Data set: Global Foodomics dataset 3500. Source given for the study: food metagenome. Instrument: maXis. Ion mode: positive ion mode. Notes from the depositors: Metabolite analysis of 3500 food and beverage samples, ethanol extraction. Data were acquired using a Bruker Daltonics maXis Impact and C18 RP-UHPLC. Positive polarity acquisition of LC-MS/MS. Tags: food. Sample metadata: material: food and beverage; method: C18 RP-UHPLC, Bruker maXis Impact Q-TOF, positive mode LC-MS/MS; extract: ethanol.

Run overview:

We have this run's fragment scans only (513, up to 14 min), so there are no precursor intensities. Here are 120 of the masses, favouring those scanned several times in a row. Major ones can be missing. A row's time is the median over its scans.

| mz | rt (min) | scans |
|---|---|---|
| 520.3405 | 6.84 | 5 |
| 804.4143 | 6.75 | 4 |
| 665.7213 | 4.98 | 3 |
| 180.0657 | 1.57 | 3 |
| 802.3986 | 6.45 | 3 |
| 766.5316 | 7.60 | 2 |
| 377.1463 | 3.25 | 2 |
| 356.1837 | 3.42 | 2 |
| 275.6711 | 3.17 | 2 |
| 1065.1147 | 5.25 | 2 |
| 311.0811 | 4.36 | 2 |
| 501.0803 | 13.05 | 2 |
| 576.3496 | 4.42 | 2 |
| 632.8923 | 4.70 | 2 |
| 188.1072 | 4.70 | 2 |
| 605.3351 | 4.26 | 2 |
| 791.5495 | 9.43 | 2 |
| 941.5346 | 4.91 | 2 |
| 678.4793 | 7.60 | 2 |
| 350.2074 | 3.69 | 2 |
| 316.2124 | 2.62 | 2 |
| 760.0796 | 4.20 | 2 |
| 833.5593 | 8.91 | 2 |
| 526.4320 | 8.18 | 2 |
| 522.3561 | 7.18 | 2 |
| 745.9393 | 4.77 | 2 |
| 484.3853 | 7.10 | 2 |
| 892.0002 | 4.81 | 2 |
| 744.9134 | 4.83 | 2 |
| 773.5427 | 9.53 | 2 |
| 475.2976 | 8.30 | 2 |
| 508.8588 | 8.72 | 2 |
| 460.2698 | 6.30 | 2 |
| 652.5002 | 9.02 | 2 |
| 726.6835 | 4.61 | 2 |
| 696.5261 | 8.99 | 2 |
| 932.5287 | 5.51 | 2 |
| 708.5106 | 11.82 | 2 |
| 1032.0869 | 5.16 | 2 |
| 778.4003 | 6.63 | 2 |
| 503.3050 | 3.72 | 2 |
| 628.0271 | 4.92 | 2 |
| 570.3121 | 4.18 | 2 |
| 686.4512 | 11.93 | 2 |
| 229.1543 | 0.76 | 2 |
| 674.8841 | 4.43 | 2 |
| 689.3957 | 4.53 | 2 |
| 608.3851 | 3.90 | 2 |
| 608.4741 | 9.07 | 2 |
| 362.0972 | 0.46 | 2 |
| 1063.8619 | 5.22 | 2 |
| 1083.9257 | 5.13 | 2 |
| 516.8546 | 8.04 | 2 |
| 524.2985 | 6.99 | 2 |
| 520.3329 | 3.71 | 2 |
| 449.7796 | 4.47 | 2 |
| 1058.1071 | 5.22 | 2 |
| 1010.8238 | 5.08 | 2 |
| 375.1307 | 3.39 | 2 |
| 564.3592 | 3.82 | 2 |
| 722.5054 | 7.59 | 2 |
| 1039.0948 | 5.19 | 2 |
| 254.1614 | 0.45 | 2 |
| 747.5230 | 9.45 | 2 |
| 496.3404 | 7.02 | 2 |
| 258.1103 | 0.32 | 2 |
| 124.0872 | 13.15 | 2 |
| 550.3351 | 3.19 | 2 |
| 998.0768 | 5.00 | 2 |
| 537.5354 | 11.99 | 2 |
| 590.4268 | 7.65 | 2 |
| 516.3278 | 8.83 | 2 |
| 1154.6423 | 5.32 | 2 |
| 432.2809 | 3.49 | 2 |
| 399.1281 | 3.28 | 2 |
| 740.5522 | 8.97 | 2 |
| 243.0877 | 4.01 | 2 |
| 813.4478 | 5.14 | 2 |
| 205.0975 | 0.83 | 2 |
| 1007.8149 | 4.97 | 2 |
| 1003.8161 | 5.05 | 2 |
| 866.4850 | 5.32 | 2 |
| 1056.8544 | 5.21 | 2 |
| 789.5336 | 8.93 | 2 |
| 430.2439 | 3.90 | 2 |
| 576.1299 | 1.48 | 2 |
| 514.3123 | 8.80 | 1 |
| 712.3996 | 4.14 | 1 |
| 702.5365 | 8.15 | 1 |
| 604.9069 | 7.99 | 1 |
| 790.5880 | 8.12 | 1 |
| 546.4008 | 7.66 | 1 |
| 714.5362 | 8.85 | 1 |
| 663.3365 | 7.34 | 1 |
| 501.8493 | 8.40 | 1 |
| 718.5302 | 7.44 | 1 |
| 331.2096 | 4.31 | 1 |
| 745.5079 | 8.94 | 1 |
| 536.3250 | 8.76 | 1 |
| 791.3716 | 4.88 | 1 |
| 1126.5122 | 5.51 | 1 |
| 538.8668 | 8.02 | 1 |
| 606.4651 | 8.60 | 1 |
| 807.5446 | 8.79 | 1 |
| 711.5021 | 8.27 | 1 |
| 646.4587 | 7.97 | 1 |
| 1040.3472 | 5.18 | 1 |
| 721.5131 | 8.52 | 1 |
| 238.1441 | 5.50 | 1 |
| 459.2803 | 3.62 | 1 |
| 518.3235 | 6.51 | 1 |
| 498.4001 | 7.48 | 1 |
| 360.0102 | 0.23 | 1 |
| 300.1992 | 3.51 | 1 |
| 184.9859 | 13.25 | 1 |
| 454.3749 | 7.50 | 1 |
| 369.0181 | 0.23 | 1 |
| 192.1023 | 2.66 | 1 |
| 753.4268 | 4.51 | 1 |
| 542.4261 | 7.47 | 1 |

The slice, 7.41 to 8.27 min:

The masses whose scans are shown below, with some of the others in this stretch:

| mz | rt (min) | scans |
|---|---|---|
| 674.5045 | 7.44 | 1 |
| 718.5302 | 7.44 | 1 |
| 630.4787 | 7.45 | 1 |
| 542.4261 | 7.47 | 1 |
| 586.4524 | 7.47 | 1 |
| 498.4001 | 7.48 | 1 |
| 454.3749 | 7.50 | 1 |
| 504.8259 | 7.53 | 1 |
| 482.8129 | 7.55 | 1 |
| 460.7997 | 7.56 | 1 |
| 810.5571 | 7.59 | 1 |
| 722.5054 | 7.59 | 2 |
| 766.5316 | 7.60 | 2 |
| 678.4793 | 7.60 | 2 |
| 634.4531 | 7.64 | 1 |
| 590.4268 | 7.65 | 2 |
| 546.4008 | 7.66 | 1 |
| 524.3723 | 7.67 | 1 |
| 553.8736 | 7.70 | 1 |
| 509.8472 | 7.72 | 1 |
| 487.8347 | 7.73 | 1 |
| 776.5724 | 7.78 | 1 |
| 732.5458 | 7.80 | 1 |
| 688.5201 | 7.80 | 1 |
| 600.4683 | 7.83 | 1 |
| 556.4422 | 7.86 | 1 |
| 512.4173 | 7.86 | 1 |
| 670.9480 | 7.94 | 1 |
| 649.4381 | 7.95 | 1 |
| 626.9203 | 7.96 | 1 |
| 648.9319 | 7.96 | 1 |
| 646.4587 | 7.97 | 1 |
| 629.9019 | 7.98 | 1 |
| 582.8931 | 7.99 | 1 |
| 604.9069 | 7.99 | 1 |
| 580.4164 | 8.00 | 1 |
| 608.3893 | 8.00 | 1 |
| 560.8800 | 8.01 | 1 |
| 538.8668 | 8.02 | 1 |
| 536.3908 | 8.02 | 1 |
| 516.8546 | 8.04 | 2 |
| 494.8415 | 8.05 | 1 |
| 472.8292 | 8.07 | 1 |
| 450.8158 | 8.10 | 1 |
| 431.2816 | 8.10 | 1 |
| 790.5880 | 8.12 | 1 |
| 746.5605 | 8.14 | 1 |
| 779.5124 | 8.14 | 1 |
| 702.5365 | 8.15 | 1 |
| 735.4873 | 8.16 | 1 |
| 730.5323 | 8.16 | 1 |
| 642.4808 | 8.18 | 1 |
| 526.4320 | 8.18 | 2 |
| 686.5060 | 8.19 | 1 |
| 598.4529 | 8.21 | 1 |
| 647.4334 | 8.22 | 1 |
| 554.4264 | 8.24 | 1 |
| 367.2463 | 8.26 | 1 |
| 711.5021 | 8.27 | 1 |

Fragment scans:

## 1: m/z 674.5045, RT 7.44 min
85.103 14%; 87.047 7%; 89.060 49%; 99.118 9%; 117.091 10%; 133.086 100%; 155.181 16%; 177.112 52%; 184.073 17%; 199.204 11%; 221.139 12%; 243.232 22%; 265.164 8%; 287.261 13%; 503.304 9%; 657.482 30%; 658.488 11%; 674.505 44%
[M+NH4]+ of C33H68O12; a weak lead is CCCCCCCCCCCOCCOCCOCCOCCOCCOCCOCCOCCOCCOCCOCCO or something close to it. (p = 0.59). Likely class: Organooxygen compounds.
Peak assignments: 89.060 C4H9O2+ | 99.118 C7H15+ | 117.091 C6H13O2+ | 133.086 C6H13O3+ | 177.112 C8H17O4+ | 221.139 C10H21O5+ | 243.232 C15H31O2+ | 265.164 C12H25O6+ | 287.261 C20H33N+• | 657.482 C33H69O12+ (loss of NH3) | 674.505 precursor

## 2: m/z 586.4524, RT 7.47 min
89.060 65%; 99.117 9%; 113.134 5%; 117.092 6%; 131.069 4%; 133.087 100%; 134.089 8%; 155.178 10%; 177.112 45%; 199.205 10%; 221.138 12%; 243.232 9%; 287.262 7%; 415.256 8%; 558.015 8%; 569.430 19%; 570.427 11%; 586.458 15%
[M+NH4]+ of C29H60O10; a weak lead is CCCCCCCCCCCOCCOCCOCCOCCOCCOCCOCCOCCOCCO or something close to it. (p = 0.68). Likely class: Organooxygen compounds.
Peak assignments: 89.060 C4H9O2+ | 99.117 C7H15+ | 117.092 C6H13O2+ | 133.087 C6H13O3+ | 177.112 C8H17O4+ | 221.138 C10H21O5+ | 243.232 C15H31O2+ | 415.256 C18H39O10+ | 586.458 precursor

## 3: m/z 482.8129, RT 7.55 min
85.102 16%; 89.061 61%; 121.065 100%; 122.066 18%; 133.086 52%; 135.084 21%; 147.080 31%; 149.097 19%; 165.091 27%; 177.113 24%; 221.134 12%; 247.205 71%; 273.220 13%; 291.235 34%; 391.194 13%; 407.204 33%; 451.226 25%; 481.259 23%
Low-mass fragments fit 149.097 C10H13O+, 133.086 C6H13O3+, 121.065 C8H9O+. Commonly read as 133.086 (polyethylene glycol unit), though other structures fit.

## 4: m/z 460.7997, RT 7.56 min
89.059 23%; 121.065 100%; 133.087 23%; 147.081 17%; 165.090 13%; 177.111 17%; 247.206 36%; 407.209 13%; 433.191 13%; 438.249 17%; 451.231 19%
Low-mass fragments fit 133.087 C6H13O3+, 121.065 C8H9O+. Commonly read as 133.087 (polyethylene glycol unit), though other structures fit.

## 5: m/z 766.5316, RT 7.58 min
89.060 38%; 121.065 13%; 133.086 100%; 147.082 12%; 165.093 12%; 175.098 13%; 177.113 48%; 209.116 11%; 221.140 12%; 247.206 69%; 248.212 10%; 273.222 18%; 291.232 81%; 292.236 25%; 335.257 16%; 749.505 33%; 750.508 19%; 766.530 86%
Tentative composition C39H76NO13+. (p = 0.59).
Ranked candidates for C39H72O13 [M+NH4]+: CCCCCCCCCc1ccc(OCCOCCOCCOCCOCCOCCOCCOCCOCCOCCOCCOCCO)cc1: 48% | none of these: 52%
Peak assignments: 89.060 C4H9O2+ | 121.065 C8H9O+ | 133.086 C6H13O3+ | 177.113 C8H17O4+ | 247.206 C17H27O+ | 273.222 C19H29O+ | 291.232 C19H31O2+ | 749.505 C39H73O13+ (loss of NH3) | 766.530 precursor

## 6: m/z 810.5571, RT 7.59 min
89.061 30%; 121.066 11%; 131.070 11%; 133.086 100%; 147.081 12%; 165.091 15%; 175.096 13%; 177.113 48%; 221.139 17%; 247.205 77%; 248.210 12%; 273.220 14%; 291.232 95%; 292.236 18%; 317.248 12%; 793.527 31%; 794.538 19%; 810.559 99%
[M+NH4]+ of C41H76O14; a weak lead is CCCCCCCCCc1ccc(OCCOCCOCCOCCOCCOCCOCCOCCOCCOCCOCCOCCOCCO)cc1 or something close to it. (p = 0.52). Likely class: Phenol ethers.
Ranked candidates for C41H76O14 [M+NH4]+: CCCCCCCCCc1ccc(OCCOCCOCCOCCOCCOCCOCCOCCOCCOCCOCCOCCOCCO)cc1: 38% | CCC(C)CCC(CC)c1ccc(OCCOCCOCCOCCOCCOCCOCCOCCOCCOCCOCCOCCOCCO)cc1: 6% | CCCCCCC(C)(C)c1ccc(OCCOCCOCCOCCOCCOCCOCCOCCOCCOCCOCCOCCOCCO)cc1: 5% | CCCCCC(C)(CC)c1ccc(OCCOCCOCCOCCOCCOCCOCCOCCOCCOCCOCCOCCOCCO)cc1: 4% | none of these: 47%
Peak assignments: 131.070 C6H11O3+ | 133.086 C6H13O3+ | 147.081 C10H11O+ | 165.091 C10H13O2+ | 175.096 C8H15O4+ | 177.113 C8H17O4+ | 221.139 C10H21O5+ | 247.205 C17H27O+ | 291.232 C19H31O2+ | 317.248 C21H33O2+ | 810.559 precursor

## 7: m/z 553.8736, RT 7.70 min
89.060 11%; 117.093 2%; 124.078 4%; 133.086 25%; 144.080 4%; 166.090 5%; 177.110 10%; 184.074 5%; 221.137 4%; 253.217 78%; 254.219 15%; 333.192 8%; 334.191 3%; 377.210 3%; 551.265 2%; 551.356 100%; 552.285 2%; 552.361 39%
Low-mass fragments fit 133.086 C6H13O3+, 89.060 C4H9O2+. Commonly read as 133.086 (polyethylene glycol unit), though other structures fit.

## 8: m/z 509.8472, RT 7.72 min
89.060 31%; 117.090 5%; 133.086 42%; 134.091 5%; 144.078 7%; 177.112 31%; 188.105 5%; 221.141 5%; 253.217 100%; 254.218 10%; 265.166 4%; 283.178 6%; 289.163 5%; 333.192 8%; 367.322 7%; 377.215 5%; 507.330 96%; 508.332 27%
Low-mass fragments fit 133.086 C6H13O3+, 89.060 C4H9O2+. Commonly read as 133.086 (polyethylene glycol unit), 89.060 (polyethylene glycol unit), though other structures fit.

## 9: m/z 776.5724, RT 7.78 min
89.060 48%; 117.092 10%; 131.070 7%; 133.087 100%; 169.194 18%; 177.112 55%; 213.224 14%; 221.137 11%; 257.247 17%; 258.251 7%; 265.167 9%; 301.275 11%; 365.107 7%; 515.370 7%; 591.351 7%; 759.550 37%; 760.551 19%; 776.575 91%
[M+NH4]+ of C38H78O14; a weak lead is CCCCCCCCCCCCOCCOCCOCCOCCOCCOCCOCCOCCOCCOCCOCCOCCOCCO or something close to it. (p = 0.52). Likely class: Organooxygen compounds.
Ranked candidates for C38H78O14 [M+NH4]+: CCCCCCCCCCCCOCCOCCOCCOCCOCCOCCOCCOCCOCCOCCOCCOCCOCCO: 37% | none of these: 63%
Peak assignments: 89.060 C4H9O2+ | 117.092 C6H13O2+ | 131.070 C6H11O3+ | 133.087 C6H13O3+ | 177.112 C8H17O4+ | 257.247 C16H33O2+ | 301.275 C18H37O3+ | 759.550 C38H79O14+ (loss of NH3) | 776.575 precursor

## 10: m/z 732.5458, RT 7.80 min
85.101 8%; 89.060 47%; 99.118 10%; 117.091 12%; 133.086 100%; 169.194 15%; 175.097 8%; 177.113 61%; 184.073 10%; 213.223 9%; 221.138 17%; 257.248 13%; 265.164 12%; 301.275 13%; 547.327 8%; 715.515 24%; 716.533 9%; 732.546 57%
[M+NH4]+ of C36H74O13; a weak lead is CCCCCCCCCCCCOCCOCCOCCOCCOCCOCCOCCOCCOCCOCCOCCOCCO or something close to it. (p = 0.52). Likely class: Organooxygen compounds.
Ranked candidates for C36H74O13 [M+NH4]+: CCCCCCCCCCCCOCCOCCOCCOCCOCCOCCOCCOCCOCCOCCOCCOCCO: 42% | none of these: 58%
Peak assignments: 85.101 C6H13+ | 89.060 C4H9O2+ | 99.118 C7H15+ | 117.091 C6H13O2+ | 133.086 C6H13O3+ | 175.097 C8H15O4+ | 177.113 C8H17O4+ | 221.138 C10H21O5+ | 257.248 C16H33O2+ | 301.275 C18H37O3+ | 732.546 precursor

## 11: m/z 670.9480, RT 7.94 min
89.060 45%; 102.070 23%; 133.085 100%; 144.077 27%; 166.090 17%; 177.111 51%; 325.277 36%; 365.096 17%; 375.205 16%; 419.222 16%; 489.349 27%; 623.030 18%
Low-mass fragments fit 144.077 C5H10N3O2+, 89.060 C4H9O2+. Commonly read as 89.060 (polyethylene glycol unit), though other structures fit.

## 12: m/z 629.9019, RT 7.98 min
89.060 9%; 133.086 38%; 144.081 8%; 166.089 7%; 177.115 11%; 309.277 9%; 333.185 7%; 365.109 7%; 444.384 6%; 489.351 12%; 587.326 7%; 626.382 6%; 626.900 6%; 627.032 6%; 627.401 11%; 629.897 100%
Low-mass fragments fit 144.081 C10H10N+, 133.086 C6H13O3+, 89.060 C4H9O2+. Commonly read as 133.086 (polyethylene glycol unit), 89.060 (polyethylene glycol unit), though other structures fit.

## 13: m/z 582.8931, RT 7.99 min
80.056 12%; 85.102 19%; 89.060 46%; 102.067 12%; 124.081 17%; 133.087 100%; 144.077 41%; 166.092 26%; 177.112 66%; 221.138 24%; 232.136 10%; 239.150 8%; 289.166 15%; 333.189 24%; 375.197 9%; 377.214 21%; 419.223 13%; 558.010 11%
Low-mass fragments fit 144.077 C5H10N3O2+, 133.087 C6H13O3+, 102.067 C3H8N3O+, 89.060 C4H9O2+. Commonly read as 133.087 (polyethylene glycol unit), 89.060 (polyethylene glycol unit), though other structures fit.

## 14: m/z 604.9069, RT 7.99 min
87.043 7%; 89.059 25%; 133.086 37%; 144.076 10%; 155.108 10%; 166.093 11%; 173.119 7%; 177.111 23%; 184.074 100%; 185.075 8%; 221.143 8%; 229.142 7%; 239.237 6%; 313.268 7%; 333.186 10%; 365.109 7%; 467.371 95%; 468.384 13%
Low-mass fragments fit 133.086 C6H13O3+, 89.059 C4H9O2+. Commonly read as 133.086 (polyethylene glycol unit), 89.059 (polyethylene glycol unit), though other structures fit.

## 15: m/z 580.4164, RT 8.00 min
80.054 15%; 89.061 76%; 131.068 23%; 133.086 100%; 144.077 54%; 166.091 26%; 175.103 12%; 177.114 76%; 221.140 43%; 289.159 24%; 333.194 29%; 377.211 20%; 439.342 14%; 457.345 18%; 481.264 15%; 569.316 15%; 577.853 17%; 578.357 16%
Low-mass fragments fit 144.077 C5H10N3O2+, 133.086 C6H13O3+. Commonly read as 133.086 (polyethylene glycol unit), though other structures fit.

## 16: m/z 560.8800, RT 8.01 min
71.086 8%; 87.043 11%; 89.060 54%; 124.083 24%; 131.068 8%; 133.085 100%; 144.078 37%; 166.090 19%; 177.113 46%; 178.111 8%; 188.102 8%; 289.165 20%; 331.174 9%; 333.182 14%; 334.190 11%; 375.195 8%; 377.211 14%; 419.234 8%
Low-mass fragments fit 89.060 C4H9O2+, 71.086 C5H11+. Commonly read as 89.060 (polyethylene glycol unit), though other structures fit.

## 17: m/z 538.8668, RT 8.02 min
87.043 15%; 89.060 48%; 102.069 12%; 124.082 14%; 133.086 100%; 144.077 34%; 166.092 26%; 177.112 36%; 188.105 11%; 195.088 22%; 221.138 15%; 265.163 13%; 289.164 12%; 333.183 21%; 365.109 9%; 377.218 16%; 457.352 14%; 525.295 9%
Low-mass fragments fit 144.077 C5H10N3O2+, 89.060 C4H9O2+. Commonly read as 89.060 (polyethylene glycol unit), though other structures fit.

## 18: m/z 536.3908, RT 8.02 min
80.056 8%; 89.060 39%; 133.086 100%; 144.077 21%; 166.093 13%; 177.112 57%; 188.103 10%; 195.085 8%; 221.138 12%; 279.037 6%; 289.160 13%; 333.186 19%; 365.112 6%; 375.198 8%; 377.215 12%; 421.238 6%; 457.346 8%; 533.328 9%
Low-mass fragments fit 133.086 C6H13O3+, 89.060 C4H9O2+. Commonly read as 133.086 (polyethylene glycol unit), 89.060 (polyethylene glycol unit), though other structures fit.

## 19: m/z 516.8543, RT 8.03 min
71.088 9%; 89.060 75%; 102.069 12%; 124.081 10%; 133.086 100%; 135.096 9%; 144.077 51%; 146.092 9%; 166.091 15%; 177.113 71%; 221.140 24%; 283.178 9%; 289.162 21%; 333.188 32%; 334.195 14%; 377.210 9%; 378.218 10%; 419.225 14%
Low-mass fragments fit 144.077 C5H10N3O2+, 133.086 C6H13O3+, 89.060 C4H9O2+. Commonly read as 133.086 (polyethylene glycol unit), 89.060 (polyethylene glycol unit), though other structures fit.

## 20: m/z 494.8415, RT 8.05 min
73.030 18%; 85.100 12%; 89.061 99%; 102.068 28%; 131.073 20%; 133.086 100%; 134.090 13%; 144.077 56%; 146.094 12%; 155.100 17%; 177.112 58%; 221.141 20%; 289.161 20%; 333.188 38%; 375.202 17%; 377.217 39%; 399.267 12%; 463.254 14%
Low-mass fragments fit 144.077 C5H10N3O2+, 133.086 C6H13O3+. Commonly read as 133.086 (polyethylene glycol unit), though other structures fit.

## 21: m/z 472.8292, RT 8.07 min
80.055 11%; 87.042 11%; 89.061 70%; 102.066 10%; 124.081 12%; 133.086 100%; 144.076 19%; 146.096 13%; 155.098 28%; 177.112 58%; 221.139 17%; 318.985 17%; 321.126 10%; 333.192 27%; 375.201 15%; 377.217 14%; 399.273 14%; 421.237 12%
Low-mass fragments fit 144.076 C5H10N3O2+, 133.086 C6H13O3+, 102.066 C3H8N3O+. Commonly read as 133.086 (polyethylene glycol unit), though other structures fit.

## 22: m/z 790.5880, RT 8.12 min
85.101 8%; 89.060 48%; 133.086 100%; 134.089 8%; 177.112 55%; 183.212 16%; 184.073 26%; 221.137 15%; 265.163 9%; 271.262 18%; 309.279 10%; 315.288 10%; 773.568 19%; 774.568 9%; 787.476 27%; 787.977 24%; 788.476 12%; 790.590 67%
Likely formula C39H80O14 ([M+NH4]+, ion C39H84NO14+). (p = 0.87). Likely class: Organooxygen compounds.
Ranked candidates for C39H80O14 [M+NH4]+: CCCCCCCCCCCCCOCCOCCOCCOCCOCCOCCOCCOCCOCCOCCOCCOCCOCCO: 37% | CC(C)CCCCCCCCCCOCCOCCOCCOCCOCCOCCOCCOCCOCCOCCOCCOCCOCCO: 6% | none of these: 57%
Peak assignments: 85.101 C6H13+ | 89.060 C4H9O2+ | 133.086 C6H13O3+ | 177.112 C8H17O4+ | 183.212 C13H27+ | 309.279 C20H37O2+ | 790.590 precursor

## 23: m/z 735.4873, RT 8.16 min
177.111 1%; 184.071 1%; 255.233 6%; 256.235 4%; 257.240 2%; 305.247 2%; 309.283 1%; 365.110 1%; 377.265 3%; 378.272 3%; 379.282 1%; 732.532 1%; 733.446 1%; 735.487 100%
Ion formula C36H72NaO13+; adduct and structure open. This ion alone may not settle the call.

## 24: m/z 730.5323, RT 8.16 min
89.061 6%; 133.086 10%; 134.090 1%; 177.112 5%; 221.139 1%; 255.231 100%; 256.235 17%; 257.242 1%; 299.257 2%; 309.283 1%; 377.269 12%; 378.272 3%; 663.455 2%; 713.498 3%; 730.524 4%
Ion formula C36H76NO13+; adduct and structure open.

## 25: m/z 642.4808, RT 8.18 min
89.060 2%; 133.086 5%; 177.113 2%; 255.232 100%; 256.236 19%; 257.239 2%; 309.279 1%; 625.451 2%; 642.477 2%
Likely CCCCCCCCCCCCCC(=O)OCCOCCOCCOCCOCCOCCOCCOCCOCCO or a close isomer (C32H64O11, [M+NH4]+). (p = 0.73). Likely class: Fatty Acyls.
Peak assignments: 133.086 C6H13O3+ | 255.232 C16H31O2+ | 642.477 precursor

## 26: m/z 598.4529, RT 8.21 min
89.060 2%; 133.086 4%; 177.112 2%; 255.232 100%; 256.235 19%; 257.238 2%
Likely CCCCCCCCCCCCCC(=O)OCCOCCOCCOCCOCCOCCOCCOCCO or a close isomer (C30H60O10, [M+NH4]+). (p = 0.74). Likely class: Fatty Acyls.
Peak assignments: 255.232 C16H31O2+

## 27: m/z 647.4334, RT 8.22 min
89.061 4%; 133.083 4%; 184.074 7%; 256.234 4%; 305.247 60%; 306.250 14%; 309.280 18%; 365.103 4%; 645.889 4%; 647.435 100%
[M+Na]+ of C32H64O11; a weak lead is CCCCCCCCCCCCCC(=O)OCCOCCOCCOCCOCCOCCOCCOCCOCCO or something close to it. This ion alone may not settle the call. (p = 0.63).
Peak assignments: 305.247 C20H33O2+ | 309.280 C20H37O2+ | 647.435 precursor

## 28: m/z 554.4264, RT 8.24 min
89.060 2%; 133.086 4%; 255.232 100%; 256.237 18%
Likely CCCCCCCCCCCCCC(=O)OCCOCCOCCOCCOCCOCCOCCO or a close isomer (C28H56O9, [M+NH4]+). (p = 0.74). Likely class: Fatty Acyls.
Peak assignments: 255.232 C16H31O2+

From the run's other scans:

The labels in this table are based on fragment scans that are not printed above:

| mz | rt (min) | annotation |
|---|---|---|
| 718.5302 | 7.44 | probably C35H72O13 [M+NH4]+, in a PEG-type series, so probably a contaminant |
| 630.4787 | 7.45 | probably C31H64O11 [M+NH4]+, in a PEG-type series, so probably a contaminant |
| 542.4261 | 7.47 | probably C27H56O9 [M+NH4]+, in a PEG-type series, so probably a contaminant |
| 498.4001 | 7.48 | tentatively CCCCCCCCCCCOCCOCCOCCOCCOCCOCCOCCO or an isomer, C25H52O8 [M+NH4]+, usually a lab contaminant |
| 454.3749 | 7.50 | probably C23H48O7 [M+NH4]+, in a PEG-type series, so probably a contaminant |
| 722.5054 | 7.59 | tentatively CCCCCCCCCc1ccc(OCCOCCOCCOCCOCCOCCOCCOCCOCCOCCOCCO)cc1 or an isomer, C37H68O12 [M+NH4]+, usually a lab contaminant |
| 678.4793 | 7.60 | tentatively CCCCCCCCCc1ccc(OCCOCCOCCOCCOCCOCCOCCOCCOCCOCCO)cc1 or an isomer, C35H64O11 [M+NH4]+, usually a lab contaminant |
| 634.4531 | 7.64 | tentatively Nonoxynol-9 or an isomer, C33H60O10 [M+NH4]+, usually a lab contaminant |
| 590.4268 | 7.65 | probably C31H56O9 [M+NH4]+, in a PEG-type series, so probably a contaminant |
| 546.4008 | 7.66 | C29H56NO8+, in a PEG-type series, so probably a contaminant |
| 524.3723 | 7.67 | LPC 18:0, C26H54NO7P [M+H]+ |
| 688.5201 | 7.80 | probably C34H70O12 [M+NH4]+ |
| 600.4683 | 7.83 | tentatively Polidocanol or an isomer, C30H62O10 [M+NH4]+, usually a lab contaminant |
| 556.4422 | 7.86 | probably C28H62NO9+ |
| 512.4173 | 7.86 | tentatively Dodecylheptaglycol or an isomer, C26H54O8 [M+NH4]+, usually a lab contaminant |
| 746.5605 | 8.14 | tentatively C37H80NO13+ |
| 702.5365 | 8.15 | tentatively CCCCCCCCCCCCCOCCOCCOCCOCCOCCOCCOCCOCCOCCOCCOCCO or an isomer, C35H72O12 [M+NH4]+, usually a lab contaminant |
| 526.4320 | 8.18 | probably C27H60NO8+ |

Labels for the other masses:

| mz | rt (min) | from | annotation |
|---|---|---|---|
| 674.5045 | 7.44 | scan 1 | tentatively CCCCCCCCCCCOCCOCCOCCOCCOCCOCCOCCOCCOCCOCCOCCO or an isomer, C33H68O12 [M+NH4]+, usually a lab contaminant |
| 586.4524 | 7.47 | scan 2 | tentatively CCCCCCCCCCCOCCOCCOCCOCCOCCOCCOCCOCCOCCO or an isomer, C29H60O10 [M+NH4]+, usually a lab contaminant |
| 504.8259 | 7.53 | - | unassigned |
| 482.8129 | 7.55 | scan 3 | unassigned |
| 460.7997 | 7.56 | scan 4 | unassigned |
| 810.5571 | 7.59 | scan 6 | tentatively CCCCCCCCCc1ccc(OCCOCCOCCOCCOCCOCCOCCOCCOCCOCCOCCOCCOCCO)cc1 or an isomer, C41H76O14 [M+NH4]+, usually a lab contaminant |
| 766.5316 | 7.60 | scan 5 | tentatively C39H76NO13+, in a PEG-type series, so probably a contaminant |
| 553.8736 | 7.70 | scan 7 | unassigned |
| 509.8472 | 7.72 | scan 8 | unassigned |
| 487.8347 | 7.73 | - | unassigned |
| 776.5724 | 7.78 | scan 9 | tentatively CCCCCCCCCCCCOCCOCCOCCOCCOCCOCCOCCOCCOCCOCCOCCOCCOCCO or an isomer, C38H78O14 [M+NH4]+, usually a lab contaminant |
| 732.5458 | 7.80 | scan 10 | tentatively CCCCCCCCCCCCOCCOCCOCCOCCOCCOCCOCCOCCOCCOCCOCCOCCO or an isomer, C36H74O13 [M+NH4]+, usually a lab contaminant |
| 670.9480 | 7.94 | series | likely a PEG-type polymer or detergent, in a series with steps of C2H4O |
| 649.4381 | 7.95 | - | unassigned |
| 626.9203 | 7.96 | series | likely a PEG-type polymer or detergent, in a series with steps of C2H4O |
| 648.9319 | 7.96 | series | likely a PEG-type polymer or detergent, in a series with steps of C2H4O |
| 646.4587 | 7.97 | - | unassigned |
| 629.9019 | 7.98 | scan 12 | unassigned |
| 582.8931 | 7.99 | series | likely a PEG-type polymer or detergent, in a series with steps of C2H4O |
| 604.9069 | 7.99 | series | likely a PEG-type polymer or detergent, in a series with steps of C2H4O |
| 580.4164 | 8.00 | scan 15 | unassigned |
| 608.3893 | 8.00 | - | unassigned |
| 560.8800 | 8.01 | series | likely a PEG-type polymer or detergent, in a series with steps of C2H4O |
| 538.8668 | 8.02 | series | likely a PEG-type polymer or detergent, in a series with steps of C2H4O |
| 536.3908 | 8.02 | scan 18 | unassigned |
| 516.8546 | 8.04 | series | likely a PEG-type polymer or detergent, in a series with steps of C2H4O |
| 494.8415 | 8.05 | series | likely a PEG-type polymer or detergent, in a series with steps of C2H4O |
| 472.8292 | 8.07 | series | likely a PEG-type polymer or detergent, in a series with steps of C2H4O |
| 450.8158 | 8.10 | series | likely a PEG-type polymer or detergent, in a series with steps of C2H4O |
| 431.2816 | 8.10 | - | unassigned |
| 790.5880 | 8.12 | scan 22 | probably C39H80O14 [M+NH4]+ |
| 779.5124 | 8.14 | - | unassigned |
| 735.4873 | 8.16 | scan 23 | probably C36H72NaO13+ |
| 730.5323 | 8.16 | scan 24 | probably C36H76NO13+ |
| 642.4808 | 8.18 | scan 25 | likely CCCCCCCCCCCCCC(=O)OCCOCCOCCOCCOCCOCCOCCOCCOCCO or an isomer, C32H64O11 [M+NH4]+, usually a lab contaminant |
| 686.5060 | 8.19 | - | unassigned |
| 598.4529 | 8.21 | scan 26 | likely CCCCCCCCCCCCCC(=O)OCCOCCOCCOCCOCCOCCOCCOCCO or an isomer, C30H60O10 [M+NH4]+, usually a lab contaminant |
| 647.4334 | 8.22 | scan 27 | tentatively CCCCCCCCCCCCCC(=O)OCCOCCOCCOCCOCCOCCOCCOCCOCCO or an isomer, C32H64O11 [M+Na]+, usually a lab contaminant |
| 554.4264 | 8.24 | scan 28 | likely CCCCCCCCCCCCCC(=O)OCCOCCOCCOCCOCCOCCOCCO or an isomer, C28H56O9 [M+NH4]+, usually a lab contaminant |
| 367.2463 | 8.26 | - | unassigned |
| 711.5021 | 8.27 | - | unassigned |